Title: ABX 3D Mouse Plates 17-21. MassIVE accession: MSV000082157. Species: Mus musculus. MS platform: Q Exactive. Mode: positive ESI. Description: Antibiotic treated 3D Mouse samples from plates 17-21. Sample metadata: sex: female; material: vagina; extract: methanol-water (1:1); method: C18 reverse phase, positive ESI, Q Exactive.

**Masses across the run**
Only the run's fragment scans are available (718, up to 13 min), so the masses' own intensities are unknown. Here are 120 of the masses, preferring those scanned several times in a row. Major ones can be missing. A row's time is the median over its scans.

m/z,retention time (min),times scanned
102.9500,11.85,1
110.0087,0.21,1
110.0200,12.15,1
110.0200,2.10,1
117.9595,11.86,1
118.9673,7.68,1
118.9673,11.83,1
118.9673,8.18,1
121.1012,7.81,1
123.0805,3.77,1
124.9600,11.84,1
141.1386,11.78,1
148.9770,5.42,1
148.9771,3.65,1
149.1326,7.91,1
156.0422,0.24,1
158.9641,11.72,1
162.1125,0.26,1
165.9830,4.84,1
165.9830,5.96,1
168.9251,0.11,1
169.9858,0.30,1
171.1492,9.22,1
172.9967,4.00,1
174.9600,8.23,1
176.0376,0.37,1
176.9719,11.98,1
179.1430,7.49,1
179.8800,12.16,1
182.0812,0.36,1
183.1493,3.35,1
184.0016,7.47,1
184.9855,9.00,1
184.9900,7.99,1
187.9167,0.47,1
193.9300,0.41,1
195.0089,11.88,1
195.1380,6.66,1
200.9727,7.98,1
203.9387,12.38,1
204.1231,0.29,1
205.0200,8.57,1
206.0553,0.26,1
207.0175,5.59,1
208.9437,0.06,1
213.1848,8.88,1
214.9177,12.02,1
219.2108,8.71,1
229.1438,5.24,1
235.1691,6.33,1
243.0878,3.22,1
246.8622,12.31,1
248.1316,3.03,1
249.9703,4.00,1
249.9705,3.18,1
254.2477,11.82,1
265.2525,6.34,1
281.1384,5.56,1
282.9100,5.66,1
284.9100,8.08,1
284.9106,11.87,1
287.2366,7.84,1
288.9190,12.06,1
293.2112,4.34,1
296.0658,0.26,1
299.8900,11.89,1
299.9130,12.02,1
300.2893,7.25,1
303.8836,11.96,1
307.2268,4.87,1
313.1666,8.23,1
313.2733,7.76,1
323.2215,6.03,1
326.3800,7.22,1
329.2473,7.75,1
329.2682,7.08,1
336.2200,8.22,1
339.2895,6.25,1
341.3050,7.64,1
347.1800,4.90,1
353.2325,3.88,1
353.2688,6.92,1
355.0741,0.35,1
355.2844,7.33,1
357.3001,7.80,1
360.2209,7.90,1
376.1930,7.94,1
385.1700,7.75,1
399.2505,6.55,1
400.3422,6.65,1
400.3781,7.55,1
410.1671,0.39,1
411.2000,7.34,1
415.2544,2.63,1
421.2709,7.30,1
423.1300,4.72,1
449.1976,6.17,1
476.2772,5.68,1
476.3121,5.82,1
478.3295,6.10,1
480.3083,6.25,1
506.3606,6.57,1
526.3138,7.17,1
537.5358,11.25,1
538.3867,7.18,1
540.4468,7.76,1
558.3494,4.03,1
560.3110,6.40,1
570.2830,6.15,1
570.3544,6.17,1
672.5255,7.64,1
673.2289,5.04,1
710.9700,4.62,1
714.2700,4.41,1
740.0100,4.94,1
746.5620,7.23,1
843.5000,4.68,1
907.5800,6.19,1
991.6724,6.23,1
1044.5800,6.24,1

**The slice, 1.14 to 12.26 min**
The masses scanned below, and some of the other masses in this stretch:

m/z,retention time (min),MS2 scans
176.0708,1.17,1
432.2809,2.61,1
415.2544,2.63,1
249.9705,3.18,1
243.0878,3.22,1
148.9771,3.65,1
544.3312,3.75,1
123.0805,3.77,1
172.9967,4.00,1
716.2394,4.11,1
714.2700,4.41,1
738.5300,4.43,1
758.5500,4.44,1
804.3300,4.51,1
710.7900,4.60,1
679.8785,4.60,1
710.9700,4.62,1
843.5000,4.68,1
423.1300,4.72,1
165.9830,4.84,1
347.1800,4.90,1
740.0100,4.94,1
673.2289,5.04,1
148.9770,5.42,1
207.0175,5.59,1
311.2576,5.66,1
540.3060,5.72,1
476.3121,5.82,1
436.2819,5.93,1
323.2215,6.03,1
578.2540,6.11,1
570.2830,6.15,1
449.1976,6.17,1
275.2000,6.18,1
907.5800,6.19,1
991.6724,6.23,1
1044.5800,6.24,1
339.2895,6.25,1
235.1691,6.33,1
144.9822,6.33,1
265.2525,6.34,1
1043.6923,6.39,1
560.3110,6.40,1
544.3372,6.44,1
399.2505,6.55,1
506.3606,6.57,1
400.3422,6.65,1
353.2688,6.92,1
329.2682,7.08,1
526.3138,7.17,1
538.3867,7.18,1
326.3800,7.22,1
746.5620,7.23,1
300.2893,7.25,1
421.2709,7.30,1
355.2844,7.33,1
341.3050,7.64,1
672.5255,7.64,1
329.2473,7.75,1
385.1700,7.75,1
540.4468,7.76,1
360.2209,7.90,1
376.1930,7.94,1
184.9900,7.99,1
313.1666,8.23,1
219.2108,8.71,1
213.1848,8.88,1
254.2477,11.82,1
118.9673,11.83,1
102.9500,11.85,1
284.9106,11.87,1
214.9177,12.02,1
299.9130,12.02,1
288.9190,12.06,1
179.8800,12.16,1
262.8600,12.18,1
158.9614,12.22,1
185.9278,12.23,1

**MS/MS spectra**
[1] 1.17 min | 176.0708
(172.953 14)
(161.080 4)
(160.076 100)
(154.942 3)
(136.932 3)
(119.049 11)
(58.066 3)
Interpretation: Composition C10H10NO2+; not identified further.

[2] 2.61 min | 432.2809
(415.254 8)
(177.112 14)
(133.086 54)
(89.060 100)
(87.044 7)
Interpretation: [M+NH4]+ of C18H38O10, probably Nonaethylene glycol, OCCOCCOCCOCCOCCOCCOCCOCCOCCO. Class: Organooxygen compounds.
Assigned peaks:
  m/z 87.044 C4H7O2+
  m/z 89.060 C4H9O2+ from *CCOCCO
  m/z 133.086 C6H13O3+ from *CCOCCOCCO
  m/z 177.112 C8H17O4+ from *CCOCCOCCOCCO
  m/z 415.254 C18H39O10+ (NH3 lost)
Structure candidates for C18H38O10 [M+NH4]+, most likely first:
  Nonaethylene glycol, OCCOCCOCCOCCOCCOCCOCCOCCOCCO 0.88
  none of these 0.12

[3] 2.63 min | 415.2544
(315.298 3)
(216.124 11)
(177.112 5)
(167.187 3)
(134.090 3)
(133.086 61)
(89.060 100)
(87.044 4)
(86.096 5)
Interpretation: Appears at about the same time as scan 2, and together they fit one molecule, C18H38O10, as [M+NH4]+ there and [M+H]+ here. [M+H]+ of C18H38O10; best candidate, uncertain: Nonaethylene glycol, OCCOCCOCCOCCOCCOCCOCCOCCOCCO. Class: Organooxygen compounds.
Assigned peaks:
  m/z 89.060 C4H9O2+
  m/z 133.086 C6H13O3+
  m/z 177.112 C8H17O4+
Structure candidates for C18H38O10 [M+H]+, most likely first:
  Nonaethylene glycol, OCCOCCOCCOCCOCCOCCOCCOCCOCCO 0.60
  none of these 0.40

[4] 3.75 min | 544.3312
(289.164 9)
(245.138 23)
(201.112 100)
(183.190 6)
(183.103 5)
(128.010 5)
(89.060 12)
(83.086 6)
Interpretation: [M+NH4]+ of C24H46O12; best candidate, uncertain: O=C(CCCCCCC(=O)OCCOCCOCCOCCO)OCCOCCOCCOCCO. Class: Fatty Acyls.
Assigned peaks:
  m/z 83.086 C6H11+
  m/z 89.060 C4H9O2+
  m/z 201.112 C10H17O4+
  m/z 245.138 C12H21O5+
  m/z 289.164 C14H25O6+
Structure candidates for C24H46O12 [M+NH4]+, most likely first:
  O=C(CCCCCCC(=O)OCCOCCOCCOCCO)OCCOCCOCCOCCO 0.60
  none of these 0.40

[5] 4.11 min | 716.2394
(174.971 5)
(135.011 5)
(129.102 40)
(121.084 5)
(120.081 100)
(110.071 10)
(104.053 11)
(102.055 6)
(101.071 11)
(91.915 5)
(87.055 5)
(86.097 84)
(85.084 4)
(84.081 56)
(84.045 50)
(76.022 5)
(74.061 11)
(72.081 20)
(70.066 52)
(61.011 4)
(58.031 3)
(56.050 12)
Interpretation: By mass alone: 129.102 C6H13N2O+, 120.081 C8H10N+, 110.071 C5H8N3+, 102.055 C4H8NO2+, 101.071 C4H9N2O+, 87.055 C3H7N2O+, 86.097 C5H12N+, 84.081 C5H10N+, 84.045 C4H6NO+, 74.061 C3H8NO+, 72.081 C4H10N+, 70.066 C4H8N+, 56.050 C3H6N+. No formula scored well. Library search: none.

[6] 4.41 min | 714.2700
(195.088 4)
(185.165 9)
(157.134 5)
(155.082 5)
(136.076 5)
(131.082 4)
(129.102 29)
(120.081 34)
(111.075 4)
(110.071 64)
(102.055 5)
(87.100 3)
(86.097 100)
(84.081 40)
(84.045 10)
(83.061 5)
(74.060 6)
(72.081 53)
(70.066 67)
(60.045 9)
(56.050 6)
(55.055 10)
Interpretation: By mass alone: 155.082 C7H11N2O2+, 136.076 C8H10NO+, 129.102 C6H13N2O+, 120.081 C8H10N+, 110.071 C5H8N3+, 102.055 C4H8NO2+, 86.097 C5H12N+, 84.081 C5H10N+, 84.045 C4H6NO+, 74.060 C3H8NO+, 72.081 C4H10N+, 70.066 C4H8N+, 60.045 C2H6NO+, 56.050 C3H6N+, 55.055 C4H7+. Candidate ion formulas, none certain: C23H48N5O18S+ 0.20. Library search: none.

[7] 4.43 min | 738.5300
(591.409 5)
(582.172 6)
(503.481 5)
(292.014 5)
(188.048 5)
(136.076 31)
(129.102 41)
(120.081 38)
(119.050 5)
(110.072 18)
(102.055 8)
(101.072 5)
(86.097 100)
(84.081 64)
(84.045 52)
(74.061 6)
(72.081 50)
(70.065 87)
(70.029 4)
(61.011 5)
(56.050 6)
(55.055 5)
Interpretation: By mass alone: 136.076 C8H10NO+, 129.102 C6H13N2O+, 120.081 C8H10N+, 102.055 C4H8NO2+, 86.097 C5H12N+, 84.081 C5H10N+, 84.045 C4H6NO+, 74.061 C3H8NO+, 72.081 C4H10N+, 70.065 C4H8N+, 56.050 C3H6N+. No formula scored well. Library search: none.

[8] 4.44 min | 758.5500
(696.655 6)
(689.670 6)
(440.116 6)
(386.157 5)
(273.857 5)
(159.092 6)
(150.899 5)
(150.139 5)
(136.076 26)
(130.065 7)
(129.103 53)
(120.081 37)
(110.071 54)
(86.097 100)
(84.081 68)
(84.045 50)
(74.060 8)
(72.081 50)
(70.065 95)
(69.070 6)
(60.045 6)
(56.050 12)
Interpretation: By mass alone: 159.092 C10H11N2+, 136.076 C8H10NO+, 130.065 C9H8N+, 129.103 C6H13N2O+, 120.081 C8H10N+, 110.071 C5H8N3+, 86.097 C5H12N+, 84.081 C5H10N+, 84.045 C4H6NO+, 74.060 C3H8NO+, 72.081 C4H10N+, 70.065 C4H8N+, 69.070 C5H9+, 60.045 C2H6NO+, 56.050 C3H6N+. No formula scored well. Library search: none.

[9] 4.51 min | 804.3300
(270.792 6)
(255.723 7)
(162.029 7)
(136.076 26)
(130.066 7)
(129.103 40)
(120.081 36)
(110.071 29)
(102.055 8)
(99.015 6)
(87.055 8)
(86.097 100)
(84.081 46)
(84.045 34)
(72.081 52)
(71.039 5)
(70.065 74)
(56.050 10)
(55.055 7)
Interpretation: By mass alone: 136.076 C8H10NO+, 130.066 C9H8N+, 129.103 C6H13N2O+, 120.081 C8H10N+, 110.071 C5H8N3+, 102.055 C4H8NO2+, 87.055 C3H7N2O+, 86.097 C5H12N+, 84.081 C5H10N+, 84.045 C4H6NO+, 72.081 C4H10N+, 70.065 C4H8N+, 55.055 C4H7+. No formula scored well. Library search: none.

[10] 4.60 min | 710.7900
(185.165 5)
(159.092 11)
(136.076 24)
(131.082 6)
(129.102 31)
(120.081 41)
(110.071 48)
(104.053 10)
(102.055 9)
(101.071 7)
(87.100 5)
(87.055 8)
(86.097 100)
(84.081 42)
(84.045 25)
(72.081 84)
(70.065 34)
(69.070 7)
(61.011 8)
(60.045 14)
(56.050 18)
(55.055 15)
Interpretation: By mass alone: 159.092 C10H11N2+, 136.076 C8H10NO+, 131.082 C5H11N2O2+, 129.102 C6H13N2O+, 120.081 C8H10N+, 110.071 C5H8N3+, 102.055 C4H8NO2+, 101.071 C4H9N2O+, 87.055 C3H7N2O+, 86.097 C5H12N+, 84.081 C5H10N+, 84.045 C4H6NO+, 72.081 C4H10N+, 70.065 C4H8N+, 69.070 C5H9+, 60.045 C2H6NO+, 56.050 C3H6N+, 55.055 C4H7+. No formula scored well. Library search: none.

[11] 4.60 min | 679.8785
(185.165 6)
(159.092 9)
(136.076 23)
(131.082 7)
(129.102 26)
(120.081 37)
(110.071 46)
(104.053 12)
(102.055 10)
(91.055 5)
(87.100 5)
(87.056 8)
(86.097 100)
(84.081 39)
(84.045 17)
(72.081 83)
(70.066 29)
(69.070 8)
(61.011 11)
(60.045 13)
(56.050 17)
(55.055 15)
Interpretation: By mass alone: 159.092 C10H11N2+, 136.076 C8H10NO+, 131.082 C5H11N2O2+, 129.102 C6H13N2O+, 120.081 C8H10N+, 110.071 C5H8N3+, 102.055 C4H8NO2+, 91.055 C7H7+, 87.056 C3H7N2O+, 86.097 C5H12N+, 84.081 C5H10N+, 84.045 C4H6NO+, 72.081 C4H10N+, 70.066 C4H8N+, 69.070 C5H9+, 60.045 C2H6NO+, 56.050 C3H6N+, 55.055 C4H7+. No formula scored well. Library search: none.

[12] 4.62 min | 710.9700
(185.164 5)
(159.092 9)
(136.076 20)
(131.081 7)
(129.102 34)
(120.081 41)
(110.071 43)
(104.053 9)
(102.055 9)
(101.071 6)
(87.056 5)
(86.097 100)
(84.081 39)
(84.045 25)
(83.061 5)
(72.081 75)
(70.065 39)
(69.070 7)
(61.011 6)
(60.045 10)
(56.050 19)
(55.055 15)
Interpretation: By mass alone: 159.092 C10H11N2+, 136.076 C8H10NO+, 131.081 C5H11N2O2+, 129.102 C6H13N2O+, 120.081 C8H10N+, 110.071 C5H8N3+, 102.055 C4H8NO2+, 101.071 C4H9N2O+, 87.056 C3H7N2O+, 86.097 C5H12N+, 84.081 C5H10N+, 84.045 C4H6NO+, 83.061 C4H7N2+, 72.081 C4H10N+, 70.065 C4H8N+, 69.070 C5H9+, 60.045 C2H6NO+, 56.050 C3H6N+, 55.055 C4H7+. No formula scored well. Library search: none.

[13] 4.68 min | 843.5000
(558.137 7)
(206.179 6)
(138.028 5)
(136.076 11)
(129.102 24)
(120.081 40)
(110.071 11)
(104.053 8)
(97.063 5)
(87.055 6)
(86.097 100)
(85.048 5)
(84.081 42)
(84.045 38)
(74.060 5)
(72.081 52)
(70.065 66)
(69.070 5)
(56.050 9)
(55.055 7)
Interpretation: By mass alone: 136.076 C8H10NO+, 129.102 C6H13N2O+, 120.081 C8H10N+, 110.071 C5H8N3+, 87.055 C3H7N2O+, 86.097 C5H12N+, 84.081 C5H10N+, 84.045 C4H6NO+, 74.060 C3H8NO+, 72.081 C4H10N+, 70.065 C4H8N+, 69.070 C5H9+, 56.050 C3H6N+, 55.055 C4H7+. No formula scored well. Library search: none.

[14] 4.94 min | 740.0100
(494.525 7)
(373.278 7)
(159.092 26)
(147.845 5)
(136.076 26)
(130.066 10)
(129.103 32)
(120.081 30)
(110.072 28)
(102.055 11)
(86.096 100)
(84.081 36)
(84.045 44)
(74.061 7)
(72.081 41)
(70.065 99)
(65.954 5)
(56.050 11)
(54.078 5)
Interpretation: By mass alone: 159.092 C10H11N2+, 136.076 C8H10NO+, 129.103 C6H13N2O+, 120.081 C8H10N+, 102.055 C4H8NO2+, 86.096 C5H12N+, 84.081 C5H10N+, 84.045 C4H6NO+, 74.061 C3H8NO+, 72.081 C4H10N+, 70.065 C4H8N+, 56.050 C3H6N+. No formula scored well. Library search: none.

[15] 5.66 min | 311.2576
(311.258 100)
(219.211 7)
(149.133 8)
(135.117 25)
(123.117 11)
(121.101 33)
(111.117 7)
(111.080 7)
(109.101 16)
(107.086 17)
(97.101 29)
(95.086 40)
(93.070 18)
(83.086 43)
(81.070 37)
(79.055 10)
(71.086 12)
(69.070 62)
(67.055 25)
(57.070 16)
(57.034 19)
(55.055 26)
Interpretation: Ion C19H35O3+, likely [M+H-H2O]+ of C19H36O4; structure open. Class: Glycerolipids.
Assigned peaks:
  m/z 55.055 C4H7+
  m/z 57.034 C3H5O+
  m/z 57.070 C4H9+
  m/z 67.055 C5H7+
  m/z 69.070 C5H9+
  m/z 71.086 C5H11+
  m/z 79.055 C6H7+
  m/z 81.070 C6H9+
  m/z 83.086 C6H11+
  m/z 93.070 C7H9+
  m/z 95.086 C7H11+
  m/z 97.101 C7H13+
  m/z 107.086 C8H11+
  m/z 109.101 C8H13+
  m/z 111.080 C7H11O+
  m/z 111.117 C8H15+
  m/z 121.101 C9H13+
  m/z 123.117 C9H15+
  m/z 135.117 C10H15+
  m/z 149.133 C11H17+
  m/z 219.211 C16H27+ (C3H8O3 lost)
  m/z 311.258 C19H35O3+ (precursor)

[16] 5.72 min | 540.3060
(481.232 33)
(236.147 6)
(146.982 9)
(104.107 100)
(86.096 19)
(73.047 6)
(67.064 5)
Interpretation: Ion C26H48NNaO7P+, likely [M+Na]+ of C26H48NO7P; structure open. Class: Glycerophospholipids.
Assigned peaks:
  m/z 86.096 C5H12N+
  m/z 104.107 C5H14NO+
  m/z 146.982 C2H5NaO4P+
  m/z 481.232 C23H39NaO7P+ (C3H9N lost)

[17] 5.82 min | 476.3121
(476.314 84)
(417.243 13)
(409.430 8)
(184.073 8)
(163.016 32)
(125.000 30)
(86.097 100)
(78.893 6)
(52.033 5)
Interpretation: By mass alone: 86.097 C5H12N+. Candidate ion formulas, none certain: C24H47NO6P+ 0.14. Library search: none.

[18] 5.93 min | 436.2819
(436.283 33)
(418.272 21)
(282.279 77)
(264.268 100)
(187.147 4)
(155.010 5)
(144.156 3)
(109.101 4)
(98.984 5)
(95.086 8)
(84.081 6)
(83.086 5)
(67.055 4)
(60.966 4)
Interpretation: A weak lead: LPE O-16:2, C21H42NO6P, [M+H]+.
Assigned peaks:
  m/z 67.055 C5H7+
  m/z 83.086 C6H11+
  m/z 84.081 C5H10N+
  m/z 95.086 C7H11+
  m/z 98.984 H4O4P+
  m/z 155.010 C3H8O5P+
  m/z 264.268 C18H34N+
  m/z 282.279 C18H36NO+
  m/z 418.272 C21H41NO5P+ (H2O lost)
  m/z 436.283 C21H43NO6P+ (precursor)

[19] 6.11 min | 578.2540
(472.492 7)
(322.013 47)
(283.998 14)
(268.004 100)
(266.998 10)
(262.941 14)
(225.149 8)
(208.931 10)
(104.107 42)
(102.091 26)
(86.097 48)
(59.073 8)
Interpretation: By mass alone: 104.107 C5H14NO+, 102.091 C5H12NO+, 86.097 C5H12N+. No formula scored well. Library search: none.

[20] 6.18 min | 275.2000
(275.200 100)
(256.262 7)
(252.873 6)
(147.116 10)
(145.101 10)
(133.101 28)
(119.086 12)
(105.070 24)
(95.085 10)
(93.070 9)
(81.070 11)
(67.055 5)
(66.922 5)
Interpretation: Best ion formula, uncertain: C18H27O2+. This scan alone may not settle the call.
Assigned peaks:
  m/z 67.055 C5H7+
  m/z 81.070 C6H9+
  m/z 93.070 C7H9+
  m/z 95.085 C7H11+
  m/z 105.070 C8H9+
  m/z 119.086 C9H11+
  m/z 133.101 C10H13+
  m/z 145.101 C11H13+
  m/z 147.116 C11H15+
  m/z 275.200 C18H27O2+ (precursor)

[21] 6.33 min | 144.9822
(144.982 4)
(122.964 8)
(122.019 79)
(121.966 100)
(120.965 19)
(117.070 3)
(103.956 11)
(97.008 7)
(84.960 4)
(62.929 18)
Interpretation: Likely inorganic or metal-containing ion.

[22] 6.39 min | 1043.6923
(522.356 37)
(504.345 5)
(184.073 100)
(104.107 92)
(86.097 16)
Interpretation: By mass alone: 104.107 C5H14NO+, 86.097 C5H12N+. No formula scored well. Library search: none.

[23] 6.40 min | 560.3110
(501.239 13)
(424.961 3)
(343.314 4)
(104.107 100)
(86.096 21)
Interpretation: Likely the lipid LPC 18:1 (C26H52NO7P, [M+K]+).
Assigned peaks:
  m/z 86.096 C5H12N+
  m/z 104.107 C5H14NO+
  m/z 501.239 C23H43KO7P+ (C3H9N lost)

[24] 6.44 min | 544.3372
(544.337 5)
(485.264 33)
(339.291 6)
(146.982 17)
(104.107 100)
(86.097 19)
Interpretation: Elutes with scan 23, and together they fit one molecule, C26H52NO7P, as [M+K]+ there and [M+Na]+ here. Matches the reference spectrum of LPC 18:1: C26H52NO7P, ion [M+Na]+. Belongs to lysophosphatidylcholine.
Assigned peaks:
  m/z 86.097 C5H12N+
  m/z 104.107 C5H14NO+
  m/z 146.982 C2H5NaO4P+
  m/z 339.291 C21H39O3+
  m/z 485.264 C23H43NaO7P+ (C3H9N lost)
  m/z 544.337 C26H52NNaO7P+ (precursor)

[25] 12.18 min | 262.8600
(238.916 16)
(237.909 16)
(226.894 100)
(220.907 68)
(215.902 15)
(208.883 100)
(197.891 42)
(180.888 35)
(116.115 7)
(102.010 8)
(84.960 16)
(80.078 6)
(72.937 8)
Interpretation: Likely inorganic or metal-containing ion.

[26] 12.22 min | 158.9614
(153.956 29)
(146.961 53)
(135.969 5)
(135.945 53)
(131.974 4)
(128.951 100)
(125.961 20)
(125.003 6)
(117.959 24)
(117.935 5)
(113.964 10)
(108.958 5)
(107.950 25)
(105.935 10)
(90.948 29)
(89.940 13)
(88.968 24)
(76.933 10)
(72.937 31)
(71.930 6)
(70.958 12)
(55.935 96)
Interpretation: Likely salt cluster ion.

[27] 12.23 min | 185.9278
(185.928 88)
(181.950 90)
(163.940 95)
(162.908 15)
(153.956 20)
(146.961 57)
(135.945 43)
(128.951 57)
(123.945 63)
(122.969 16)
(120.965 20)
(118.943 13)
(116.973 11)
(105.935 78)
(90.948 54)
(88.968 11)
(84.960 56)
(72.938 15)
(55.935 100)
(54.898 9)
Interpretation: Likely inorganic or metal-containing ion.

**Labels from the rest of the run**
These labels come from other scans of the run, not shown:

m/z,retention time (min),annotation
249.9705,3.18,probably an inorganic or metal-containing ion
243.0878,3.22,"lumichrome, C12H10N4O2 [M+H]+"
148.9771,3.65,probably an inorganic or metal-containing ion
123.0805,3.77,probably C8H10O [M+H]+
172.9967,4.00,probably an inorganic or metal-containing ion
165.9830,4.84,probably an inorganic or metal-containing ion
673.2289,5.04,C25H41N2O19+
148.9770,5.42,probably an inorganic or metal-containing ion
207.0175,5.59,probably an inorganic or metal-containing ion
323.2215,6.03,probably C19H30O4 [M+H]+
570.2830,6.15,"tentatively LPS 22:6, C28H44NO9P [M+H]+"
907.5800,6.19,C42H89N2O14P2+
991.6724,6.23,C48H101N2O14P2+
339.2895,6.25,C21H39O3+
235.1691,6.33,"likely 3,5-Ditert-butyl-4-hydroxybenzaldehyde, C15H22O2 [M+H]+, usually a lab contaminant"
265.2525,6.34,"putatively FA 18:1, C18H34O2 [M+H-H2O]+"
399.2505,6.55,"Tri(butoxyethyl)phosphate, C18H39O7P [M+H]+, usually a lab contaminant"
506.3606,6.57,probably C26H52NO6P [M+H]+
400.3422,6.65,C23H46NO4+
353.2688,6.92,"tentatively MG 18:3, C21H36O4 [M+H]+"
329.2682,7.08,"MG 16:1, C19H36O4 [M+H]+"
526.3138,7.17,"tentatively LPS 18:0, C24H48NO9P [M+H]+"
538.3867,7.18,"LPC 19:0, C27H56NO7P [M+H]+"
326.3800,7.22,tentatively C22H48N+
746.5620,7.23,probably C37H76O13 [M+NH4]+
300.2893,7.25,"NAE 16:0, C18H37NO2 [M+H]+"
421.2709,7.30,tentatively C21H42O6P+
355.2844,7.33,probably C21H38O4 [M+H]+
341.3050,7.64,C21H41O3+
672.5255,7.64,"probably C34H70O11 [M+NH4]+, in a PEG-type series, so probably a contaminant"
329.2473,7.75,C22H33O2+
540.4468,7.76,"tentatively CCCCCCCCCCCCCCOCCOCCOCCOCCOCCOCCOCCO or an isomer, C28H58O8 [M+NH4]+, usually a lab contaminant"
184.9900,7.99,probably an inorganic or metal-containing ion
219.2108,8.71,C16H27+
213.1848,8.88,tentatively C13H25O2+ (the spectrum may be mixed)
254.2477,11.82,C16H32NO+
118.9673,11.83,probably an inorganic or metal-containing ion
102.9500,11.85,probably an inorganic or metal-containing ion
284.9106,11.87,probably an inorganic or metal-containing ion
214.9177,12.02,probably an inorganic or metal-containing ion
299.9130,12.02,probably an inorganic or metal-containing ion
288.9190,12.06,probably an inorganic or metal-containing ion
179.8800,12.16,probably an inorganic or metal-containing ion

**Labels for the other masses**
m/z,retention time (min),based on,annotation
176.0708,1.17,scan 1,probably C10H10NO2+
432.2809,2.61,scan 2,"likely Nonaethylene glycol, C18H38O10 [M+NH4]+, usually a lab contaminant"
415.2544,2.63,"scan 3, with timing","probably [M+H]+ of the molecule that gives 432.2809 (likely Nonaethylene glycol), usually a lab contaminant"
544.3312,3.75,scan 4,"tentatively O=C(CCCCCCC(=O)OCCOCCOCCOCCO)OCCOCCOCCOCCO, C24H46O12 [M+NH4]+, usually a lab contaminant"
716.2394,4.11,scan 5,not assigned
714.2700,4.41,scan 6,not assigned
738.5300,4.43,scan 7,not assigned
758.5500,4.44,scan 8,not assigned
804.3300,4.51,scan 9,not assigned
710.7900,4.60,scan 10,not assigned
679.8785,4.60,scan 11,not assigned
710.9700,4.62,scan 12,not assigned
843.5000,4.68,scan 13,not assigned
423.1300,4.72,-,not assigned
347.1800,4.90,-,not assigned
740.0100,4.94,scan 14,not assigned
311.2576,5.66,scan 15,probably C19H36O4 [M+H-H2O]+
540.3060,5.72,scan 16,probably C26H48NO7P [M+Na]+
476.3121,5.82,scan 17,not assigned
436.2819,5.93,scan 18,"tentatively LPE O-16:2, C21H42NO6P [M+H]+"
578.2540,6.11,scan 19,not assigned
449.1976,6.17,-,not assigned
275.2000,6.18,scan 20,tentatively C18H27O2+
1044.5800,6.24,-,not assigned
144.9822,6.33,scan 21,probably an inorganic or metal-containing ion
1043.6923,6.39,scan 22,not assigned
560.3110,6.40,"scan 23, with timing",probably [M+K]+ of the molecule that gives 544.3372 (putatively LPC 18:1)
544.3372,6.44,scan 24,"putatively LPC 18:1, C26H52NO7P [M+Na]+"
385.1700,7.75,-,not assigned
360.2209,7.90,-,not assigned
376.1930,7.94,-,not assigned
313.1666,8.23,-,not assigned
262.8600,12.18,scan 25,probably an inorganic or metal-containing ion
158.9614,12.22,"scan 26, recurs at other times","probably a salt cluster ion (perhaps background, or a peak's tail)"
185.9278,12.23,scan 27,probably an inorganic or metal-containing ion

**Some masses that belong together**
- At 2.61 min, 2 masses probably come from one molecule, likely Nonaethylene glycol (C18H38O10), usually a lab contaminant: 432.2809 [M+NH4]+ and 415.2544 [M+H]+.
- At 6.44 min, 2 masses probably come from one molecule, putatively LPC 18:1 (C26H52NO7P): 544.3372 [M+Na]+ and 560.3110 [M+K]+.